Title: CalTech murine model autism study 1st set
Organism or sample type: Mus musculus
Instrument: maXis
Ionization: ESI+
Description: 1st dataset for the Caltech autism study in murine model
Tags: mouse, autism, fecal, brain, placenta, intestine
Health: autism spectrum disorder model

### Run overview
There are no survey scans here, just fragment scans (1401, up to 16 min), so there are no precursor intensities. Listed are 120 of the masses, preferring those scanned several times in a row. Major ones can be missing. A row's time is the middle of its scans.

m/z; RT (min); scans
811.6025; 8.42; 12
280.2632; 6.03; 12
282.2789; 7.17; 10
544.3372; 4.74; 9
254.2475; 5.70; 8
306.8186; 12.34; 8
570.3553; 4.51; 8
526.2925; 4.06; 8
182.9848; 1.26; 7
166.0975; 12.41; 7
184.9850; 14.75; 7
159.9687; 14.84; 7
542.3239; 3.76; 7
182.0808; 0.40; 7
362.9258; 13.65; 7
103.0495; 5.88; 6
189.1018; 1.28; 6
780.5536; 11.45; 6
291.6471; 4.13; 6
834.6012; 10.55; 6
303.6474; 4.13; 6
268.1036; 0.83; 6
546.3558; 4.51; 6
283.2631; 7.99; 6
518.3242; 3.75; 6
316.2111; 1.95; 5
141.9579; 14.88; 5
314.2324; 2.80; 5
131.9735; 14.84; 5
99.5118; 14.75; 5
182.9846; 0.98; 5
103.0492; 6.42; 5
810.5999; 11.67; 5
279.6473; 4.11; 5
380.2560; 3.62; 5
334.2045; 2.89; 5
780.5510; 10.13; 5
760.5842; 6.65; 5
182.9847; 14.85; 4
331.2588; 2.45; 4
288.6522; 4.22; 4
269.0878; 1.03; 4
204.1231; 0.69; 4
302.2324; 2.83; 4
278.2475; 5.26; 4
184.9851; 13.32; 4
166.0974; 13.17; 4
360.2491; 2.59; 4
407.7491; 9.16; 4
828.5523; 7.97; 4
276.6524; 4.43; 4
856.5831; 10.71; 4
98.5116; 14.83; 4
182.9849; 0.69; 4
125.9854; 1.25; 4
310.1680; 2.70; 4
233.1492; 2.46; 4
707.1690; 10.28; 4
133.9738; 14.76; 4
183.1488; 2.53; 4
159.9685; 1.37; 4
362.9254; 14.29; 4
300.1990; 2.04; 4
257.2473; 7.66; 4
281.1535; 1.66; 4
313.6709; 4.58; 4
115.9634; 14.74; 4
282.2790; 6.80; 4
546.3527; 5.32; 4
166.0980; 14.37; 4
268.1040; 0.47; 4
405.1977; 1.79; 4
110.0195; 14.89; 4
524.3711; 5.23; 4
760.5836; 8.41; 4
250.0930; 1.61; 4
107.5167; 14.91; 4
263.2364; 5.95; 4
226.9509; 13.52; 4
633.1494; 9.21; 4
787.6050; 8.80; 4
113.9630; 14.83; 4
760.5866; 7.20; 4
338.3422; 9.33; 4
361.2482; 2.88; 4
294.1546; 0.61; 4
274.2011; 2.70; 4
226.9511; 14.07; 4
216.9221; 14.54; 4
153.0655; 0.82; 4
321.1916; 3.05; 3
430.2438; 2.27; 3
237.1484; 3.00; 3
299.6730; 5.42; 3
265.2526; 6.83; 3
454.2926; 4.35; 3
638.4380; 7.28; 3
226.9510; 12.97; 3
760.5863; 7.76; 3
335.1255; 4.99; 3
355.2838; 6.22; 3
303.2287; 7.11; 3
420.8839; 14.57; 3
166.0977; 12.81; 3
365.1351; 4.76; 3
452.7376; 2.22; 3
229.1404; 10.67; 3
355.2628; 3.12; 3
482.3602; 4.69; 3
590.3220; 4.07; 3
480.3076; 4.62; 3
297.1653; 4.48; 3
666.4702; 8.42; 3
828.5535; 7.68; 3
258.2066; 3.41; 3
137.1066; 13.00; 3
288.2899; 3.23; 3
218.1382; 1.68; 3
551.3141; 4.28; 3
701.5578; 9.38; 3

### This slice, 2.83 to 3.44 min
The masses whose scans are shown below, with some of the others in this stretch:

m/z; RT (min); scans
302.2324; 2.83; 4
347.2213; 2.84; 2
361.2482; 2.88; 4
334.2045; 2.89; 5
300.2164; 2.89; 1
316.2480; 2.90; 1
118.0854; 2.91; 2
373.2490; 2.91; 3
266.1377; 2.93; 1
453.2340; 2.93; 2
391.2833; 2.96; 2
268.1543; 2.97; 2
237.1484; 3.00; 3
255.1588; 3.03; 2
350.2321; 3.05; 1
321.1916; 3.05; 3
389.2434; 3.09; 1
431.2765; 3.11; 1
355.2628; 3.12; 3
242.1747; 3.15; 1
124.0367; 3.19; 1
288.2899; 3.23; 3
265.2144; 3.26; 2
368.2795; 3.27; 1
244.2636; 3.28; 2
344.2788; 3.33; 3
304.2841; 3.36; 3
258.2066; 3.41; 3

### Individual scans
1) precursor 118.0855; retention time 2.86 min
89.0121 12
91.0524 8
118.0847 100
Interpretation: Best ion formula, uncertain: C5H12NO2+. A better scan would help confirm this.

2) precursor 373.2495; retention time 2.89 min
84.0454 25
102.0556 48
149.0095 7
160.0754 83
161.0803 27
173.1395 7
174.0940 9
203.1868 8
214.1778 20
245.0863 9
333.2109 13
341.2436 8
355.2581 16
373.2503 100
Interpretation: Low-mass fragments fit 102.0556 C4H8NO2+.

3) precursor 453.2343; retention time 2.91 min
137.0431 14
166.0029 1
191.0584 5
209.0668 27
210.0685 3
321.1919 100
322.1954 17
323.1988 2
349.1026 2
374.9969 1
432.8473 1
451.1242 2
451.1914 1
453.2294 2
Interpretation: C21H33N4O7+; most likely C21H32N4O7 as [M+H]+. No structure assigned.
Peaks: m/z 137.0431 C4H9O5+; m/z 191.0584 C13H7N2+; m/z 209.0668 C8H9N4O3+; m/z 321.1919 C16H25N4O3+; m/z 453.2294 C21H33N4O7+ precursor
Ranked candidates for C21H32N4O7 [M+H]+: CCCCCCCCOC(=O)CCn1cnc2c(ncn2C2OC(CO)C(O)C2O)c1=O (in silico) 0.21; none of these 0.79

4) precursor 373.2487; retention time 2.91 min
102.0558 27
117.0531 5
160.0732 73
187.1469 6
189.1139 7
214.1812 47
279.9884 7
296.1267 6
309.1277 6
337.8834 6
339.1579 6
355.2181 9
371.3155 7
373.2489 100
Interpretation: Best ion formula, uncertain: C22H33N2O3+. A better scan would help confirm this.

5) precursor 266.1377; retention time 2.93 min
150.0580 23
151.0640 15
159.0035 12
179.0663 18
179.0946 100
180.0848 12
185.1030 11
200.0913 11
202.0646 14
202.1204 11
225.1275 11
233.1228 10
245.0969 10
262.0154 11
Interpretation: Losses from the precursor: CH2O2 + H2O to 202.1204. Candidate ion formulas, none certain: C14H20NO4+ 0.27.

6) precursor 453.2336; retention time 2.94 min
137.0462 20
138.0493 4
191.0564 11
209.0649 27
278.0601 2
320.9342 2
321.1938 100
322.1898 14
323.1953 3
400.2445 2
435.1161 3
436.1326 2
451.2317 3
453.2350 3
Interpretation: C21H33N4O7+; most likely C21H32N4O7 as [M+H]+. No structure assigned.
Peaks: m/z 191.0564 C8H7N4O2+; m/z 321.1938 C18H27NO4+•; m/z 322.1898 C20H24N3O+
Ranked candidates for C21H32N4O7 [M+H]+: CCCCCCCCOC(=O)CCn1cnc2c(ncn2C2OC(CO)C(O)C2O)c1=O (in silico) 0.21; none of these 0.79

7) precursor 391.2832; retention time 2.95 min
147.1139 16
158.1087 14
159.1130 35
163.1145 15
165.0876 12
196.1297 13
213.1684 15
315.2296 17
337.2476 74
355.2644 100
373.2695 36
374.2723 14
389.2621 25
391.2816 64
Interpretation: The ion is C24H39O4+.

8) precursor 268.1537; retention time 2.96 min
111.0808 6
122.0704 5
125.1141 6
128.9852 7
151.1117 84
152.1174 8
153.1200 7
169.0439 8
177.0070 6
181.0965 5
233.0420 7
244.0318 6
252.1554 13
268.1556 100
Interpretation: Low-mass fragments fit 151.1117 C10H15O+, 111.0808 C7H11O+. Candidate ion formulas, none certain: C14H22NO4+ 0.14.

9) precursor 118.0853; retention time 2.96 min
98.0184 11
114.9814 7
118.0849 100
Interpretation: Best ion formula, uncertain: C5H12NO2+. A better scan would help confirm this.

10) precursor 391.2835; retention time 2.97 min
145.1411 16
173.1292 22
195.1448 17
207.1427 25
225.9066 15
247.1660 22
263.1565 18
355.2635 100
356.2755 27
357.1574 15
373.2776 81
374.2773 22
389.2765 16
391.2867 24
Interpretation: The ion is C24H39O4+. Some main peaks are unassigned, so the spectrum may be mixed.

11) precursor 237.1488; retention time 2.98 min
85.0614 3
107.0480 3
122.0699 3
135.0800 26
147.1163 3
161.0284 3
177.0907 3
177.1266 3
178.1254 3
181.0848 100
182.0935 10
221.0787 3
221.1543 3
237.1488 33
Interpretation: The ion is C14H21O3+.
Peaks: m/z 135.0800 C9H11O+; m/z 181.0848 C10H13O3+ loss of C4H8; m/z 237.1488 C14H21O3+ precursor

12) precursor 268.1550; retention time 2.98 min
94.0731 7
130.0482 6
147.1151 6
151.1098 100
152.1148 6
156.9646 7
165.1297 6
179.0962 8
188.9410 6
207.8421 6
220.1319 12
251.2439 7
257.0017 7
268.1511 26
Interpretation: C14H22NO4+; most likely C14H21NO4 as [M+H]+. No structure assigned. A better scan would help confirm this.
Peaks: m/z 130.0482 C5H8NO3+; m/z 147.1151 C11H15+; m/z 151.1098 C10H15O+; m/z 220.1319 C13H18NO2+ loss of CH4O2; m/z 268.1511 C14H22NO4+ precursor

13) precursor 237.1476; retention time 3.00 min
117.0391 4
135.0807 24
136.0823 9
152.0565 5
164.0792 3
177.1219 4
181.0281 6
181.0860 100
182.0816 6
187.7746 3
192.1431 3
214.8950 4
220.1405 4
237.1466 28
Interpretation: The ion is C14H21O3+. A better scan would help confirm this.
Peaks: m/z 135.0807 C9H11O+; m/z 181.0860 C10H13O3+ loss of C4H8; m/z 237.1466 C14H21O3+ precursor

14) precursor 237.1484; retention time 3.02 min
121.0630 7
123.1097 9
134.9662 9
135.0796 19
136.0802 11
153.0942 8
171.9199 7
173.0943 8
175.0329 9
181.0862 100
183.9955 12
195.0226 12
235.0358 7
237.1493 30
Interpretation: The ion is C14H21O3+.
Peaks: m/z 135.0796 C9H11O+; m/z 173.0943 C12H13O+; m/z 181.0862 C10H13O3+ loss of C4H8; m/z 237.1493 C14H21O3+ precursor

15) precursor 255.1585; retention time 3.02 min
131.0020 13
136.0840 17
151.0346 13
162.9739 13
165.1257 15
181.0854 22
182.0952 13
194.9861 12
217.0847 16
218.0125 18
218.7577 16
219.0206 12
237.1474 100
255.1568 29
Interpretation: Best ion formula, uncertain: C14H23O4+.

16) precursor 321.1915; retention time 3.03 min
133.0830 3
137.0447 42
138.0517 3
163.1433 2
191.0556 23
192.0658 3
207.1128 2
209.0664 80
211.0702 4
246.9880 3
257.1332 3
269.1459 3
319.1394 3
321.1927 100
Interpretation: Best ion formula, uncertain: C16H25N4O3+.
Peaks: m/z 137.0447 C5H5N4O+; m/z 191.0556 C8H7N4O2+; m/z 209.0664 C8H9N4O3+; m/z 321.1927 C16H25N4O3+ precursor
Ranked candidates for C16H24N4O3 [M+H]+: denbufylline, CCCCn1c(=O)c2c(ncn2CC(C)=O)n(CCCC)c1=O 0.35; none of these 0.65

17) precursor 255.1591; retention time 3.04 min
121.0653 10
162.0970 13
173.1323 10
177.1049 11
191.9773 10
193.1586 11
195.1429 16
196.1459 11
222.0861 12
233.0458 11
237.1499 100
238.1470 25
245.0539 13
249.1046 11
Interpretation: Best ion formula, uncertain: C14H23O4+.

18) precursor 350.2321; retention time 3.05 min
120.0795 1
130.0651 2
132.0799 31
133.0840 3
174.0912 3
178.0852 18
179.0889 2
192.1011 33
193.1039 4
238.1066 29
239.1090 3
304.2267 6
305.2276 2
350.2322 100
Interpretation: C20H32NO4+; most likely C20H31NO4 as [M+H]+. No structure assigned.
Peaks: m/z 130.0651 C9H8N+; m/z 132.0799 C9H10N+; m/z 174.0912 C11H12NO+; m/z 178.0852 C10H12NO2+; m/z 192.1011 C11H14NO2+; m/z 238.1066 C12H16NO4+; m/z 304.2267 C19H30NO2+ loss of CH2O2; m/z 350.2322 C20H32NO4+ precursor
Ranked candidates for C20H31NO4 [M+H]+: CCCCC(CC)COC(=O)CCNC(Cc1ccccc1)C(=O)O (in silico) 0.16; none of these 0.84

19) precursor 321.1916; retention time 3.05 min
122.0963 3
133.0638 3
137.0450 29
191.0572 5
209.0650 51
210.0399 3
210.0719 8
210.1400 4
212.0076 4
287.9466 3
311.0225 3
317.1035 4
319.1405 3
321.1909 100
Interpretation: Tentatively denbufylline, CCCCn1c(=O)c2c(ncn2CC(C)=O)n(CCCC)c1=O (C16H24N4O3, [M+H]+).
Peaks: m/z 122.0963 C8H12N+; m/z 133.0638 C9H9O+; m/z 137.0450 C5H5N4O+; m/z 209.0650 C8H9N4O3+; m/z 321.1909 C16H25N4O3+ precursor
Ranked candidates for C16H24N4O3 [M+H]+: denbufylline, CCCCn1c(=O)c2c(ncn2CC(C)=O)n(CCCC)c1=O 0.58; none of these 0.42

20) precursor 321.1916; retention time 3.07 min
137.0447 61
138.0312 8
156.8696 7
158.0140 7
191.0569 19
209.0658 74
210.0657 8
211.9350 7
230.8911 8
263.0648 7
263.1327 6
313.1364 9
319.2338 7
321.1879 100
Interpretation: Best ion formula, uncertain: C16H25N4O3+.
Peaks: m/z 137.0447 C5H5N4O+; m/z 138.0312 C7H6O3+•; m/z 209.0658 C8H9N4O3+; m/z 321.1879 C16H25N4O3+ precursor

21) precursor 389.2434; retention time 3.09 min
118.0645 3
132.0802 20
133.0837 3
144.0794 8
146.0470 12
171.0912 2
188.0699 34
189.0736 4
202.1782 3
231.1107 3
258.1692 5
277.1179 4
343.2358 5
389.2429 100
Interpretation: Level 3: related to the [M+H]+ ion of a known compound, CCCCCCCCCNC(Cc1c[nH]c2ccccc12)C(=O)O, with +C2H2O2 (+58.0055 Da). Formula C22H32N2O4, [M+H]+. The link is tentative.
Peaks: m/z 118.0645 C8H8N+; m/z 132.0802 C9H10N+; m/z 144.0794 C10H10N+; m/z 146.0470 C8H6N2O+•; m/z 188.0699 C11H10NO2+; m/z 202.1782 C11H24NO2+; m/z 258.1692 C13H24NO4+; m/z 343.2358 C21H31N2O2+ loss of CH2O2; m/z 389.2429 C22H33N2O4+ precursor

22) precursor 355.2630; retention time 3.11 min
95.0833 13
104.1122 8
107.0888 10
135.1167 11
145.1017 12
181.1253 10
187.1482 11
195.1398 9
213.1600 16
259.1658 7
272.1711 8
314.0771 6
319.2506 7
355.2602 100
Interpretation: Best ion formula, uncertain: C24H35O2+.

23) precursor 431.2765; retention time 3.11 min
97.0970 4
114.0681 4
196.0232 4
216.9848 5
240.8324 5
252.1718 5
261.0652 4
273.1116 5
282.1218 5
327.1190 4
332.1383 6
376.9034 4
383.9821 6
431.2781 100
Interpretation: Best ion formula, uncertain: C24H40NaO5+. This ion alone may not settle the call.

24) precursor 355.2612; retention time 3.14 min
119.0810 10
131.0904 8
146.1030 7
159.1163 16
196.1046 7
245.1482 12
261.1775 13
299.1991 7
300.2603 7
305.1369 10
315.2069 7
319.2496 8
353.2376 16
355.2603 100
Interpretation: Best ion formula, uncertain: C24H35O2+. A better scan would help confirm this.

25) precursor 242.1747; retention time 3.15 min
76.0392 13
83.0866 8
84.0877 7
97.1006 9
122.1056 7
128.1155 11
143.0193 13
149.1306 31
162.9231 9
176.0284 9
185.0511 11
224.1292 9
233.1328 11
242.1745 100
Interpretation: Best ion formula, uncertain: C13H24NO3+.

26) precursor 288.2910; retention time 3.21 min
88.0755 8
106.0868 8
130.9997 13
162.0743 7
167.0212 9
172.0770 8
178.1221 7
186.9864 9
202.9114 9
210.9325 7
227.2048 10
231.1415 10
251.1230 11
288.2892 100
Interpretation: Best ion formula, uncertain: C17H38NO2+. A better scan would help confirm this.

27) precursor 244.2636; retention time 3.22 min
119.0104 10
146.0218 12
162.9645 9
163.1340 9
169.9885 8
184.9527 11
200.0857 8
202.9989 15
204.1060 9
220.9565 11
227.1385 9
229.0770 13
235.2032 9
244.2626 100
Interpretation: Best ion formula, uncertain: C15H34NO+. A better scan would help confirm this.

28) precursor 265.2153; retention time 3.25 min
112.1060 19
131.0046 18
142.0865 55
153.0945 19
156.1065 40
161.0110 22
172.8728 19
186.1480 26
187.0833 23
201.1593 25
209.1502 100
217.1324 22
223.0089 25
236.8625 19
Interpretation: Unassigned.

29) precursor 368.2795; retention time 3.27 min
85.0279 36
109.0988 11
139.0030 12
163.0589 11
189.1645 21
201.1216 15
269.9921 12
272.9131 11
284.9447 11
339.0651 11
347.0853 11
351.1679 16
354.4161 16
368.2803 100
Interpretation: Best ion formula, uncertain: C21H38NO4+.

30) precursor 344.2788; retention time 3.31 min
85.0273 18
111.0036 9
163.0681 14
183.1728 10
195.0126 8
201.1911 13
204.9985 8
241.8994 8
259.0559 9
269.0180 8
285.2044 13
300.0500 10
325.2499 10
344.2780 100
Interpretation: Best ion formula, uncertain: C19H38NO4+.

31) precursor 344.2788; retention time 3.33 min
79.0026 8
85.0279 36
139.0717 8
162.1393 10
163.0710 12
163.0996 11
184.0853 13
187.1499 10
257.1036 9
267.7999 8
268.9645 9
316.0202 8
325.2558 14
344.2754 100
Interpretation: Best ion formula, uncertain: C19H38NO4+.

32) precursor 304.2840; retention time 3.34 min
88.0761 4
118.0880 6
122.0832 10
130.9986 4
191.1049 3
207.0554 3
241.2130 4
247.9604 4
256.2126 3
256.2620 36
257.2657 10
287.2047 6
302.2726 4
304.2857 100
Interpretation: Best ion formula, uncertain: C17H38NO3+.

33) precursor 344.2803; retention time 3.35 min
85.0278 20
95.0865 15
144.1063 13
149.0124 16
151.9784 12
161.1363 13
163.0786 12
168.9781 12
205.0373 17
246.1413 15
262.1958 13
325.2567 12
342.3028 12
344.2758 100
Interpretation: Best ion formula, uncertain: C19H38NO4+. Some main peaks are unassigned, so the spectrum may be mixed.

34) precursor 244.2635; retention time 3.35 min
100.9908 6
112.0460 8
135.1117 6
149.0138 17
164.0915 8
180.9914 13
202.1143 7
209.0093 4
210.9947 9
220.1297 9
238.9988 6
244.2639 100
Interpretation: Best ion formula, uncertain: C15H34NO+.

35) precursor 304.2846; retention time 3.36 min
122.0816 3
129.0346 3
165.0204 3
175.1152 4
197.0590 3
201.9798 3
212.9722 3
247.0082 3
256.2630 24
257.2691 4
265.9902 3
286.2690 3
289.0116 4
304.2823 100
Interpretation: Best ion formula, uncertain: C17H38NO3+.

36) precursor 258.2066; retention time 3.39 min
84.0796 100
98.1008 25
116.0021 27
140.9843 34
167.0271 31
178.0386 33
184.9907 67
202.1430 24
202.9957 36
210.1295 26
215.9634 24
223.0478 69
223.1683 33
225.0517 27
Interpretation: Best ion formula, uncertain: C14H28NO3+. Some main peaks are unassigned, so the spectrum may be mixed.

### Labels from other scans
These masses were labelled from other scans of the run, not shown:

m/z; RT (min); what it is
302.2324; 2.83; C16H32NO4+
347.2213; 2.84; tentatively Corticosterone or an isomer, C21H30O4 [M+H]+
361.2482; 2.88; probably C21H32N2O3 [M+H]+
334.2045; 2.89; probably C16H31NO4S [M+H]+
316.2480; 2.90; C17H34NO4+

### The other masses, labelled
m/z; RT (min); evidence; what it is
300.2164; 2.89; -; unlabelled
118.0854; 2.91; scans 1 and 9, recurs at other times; tentatively C5H12NO2+ (perhaps background, or a peak's tail)
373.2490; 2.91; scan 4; tentatively C22H33N2O3+
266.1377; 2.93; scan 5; unlabelled
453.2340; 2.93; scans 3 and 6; probably C21H32N4O7 [M+H]+
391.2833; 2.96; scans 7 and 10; probably C24H39O4+
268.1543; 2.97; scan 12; probably C14H21NO4 [M+H]+
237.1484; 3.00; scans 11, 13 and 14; C14H21O3+
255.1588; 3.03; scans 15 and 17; tentatively C14H23O4+
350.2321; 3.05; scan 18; probably C20H31NO4 [M+H]+
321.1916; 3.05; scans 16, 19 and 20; tentatively denbufylline, C16H24N4O3 [M+H]+
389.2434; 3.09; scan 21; probably C22H32N2O4 [M+H]+
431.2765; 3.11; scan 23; tentatively C24H40NaO5+
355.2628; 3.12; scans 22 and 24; tentatively C24H35O2+
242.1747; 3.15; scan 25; tentatively C13H24NO3+
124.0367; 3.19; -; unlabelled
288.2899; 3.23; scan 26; tentatively C17H38NO2+
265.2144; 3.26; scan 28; unlabelled
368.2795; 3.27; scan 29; tentatively C21H38NO4+
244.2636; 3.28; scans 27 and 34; tentatively C15H34NO+
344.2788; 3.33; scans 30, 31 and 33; tentatively C19H38NO4+
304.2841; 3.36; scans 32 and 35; tentatively C17H38NO3+
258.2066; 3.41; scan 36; tentatively C14H28NO3+ (the spectrum may be mixed)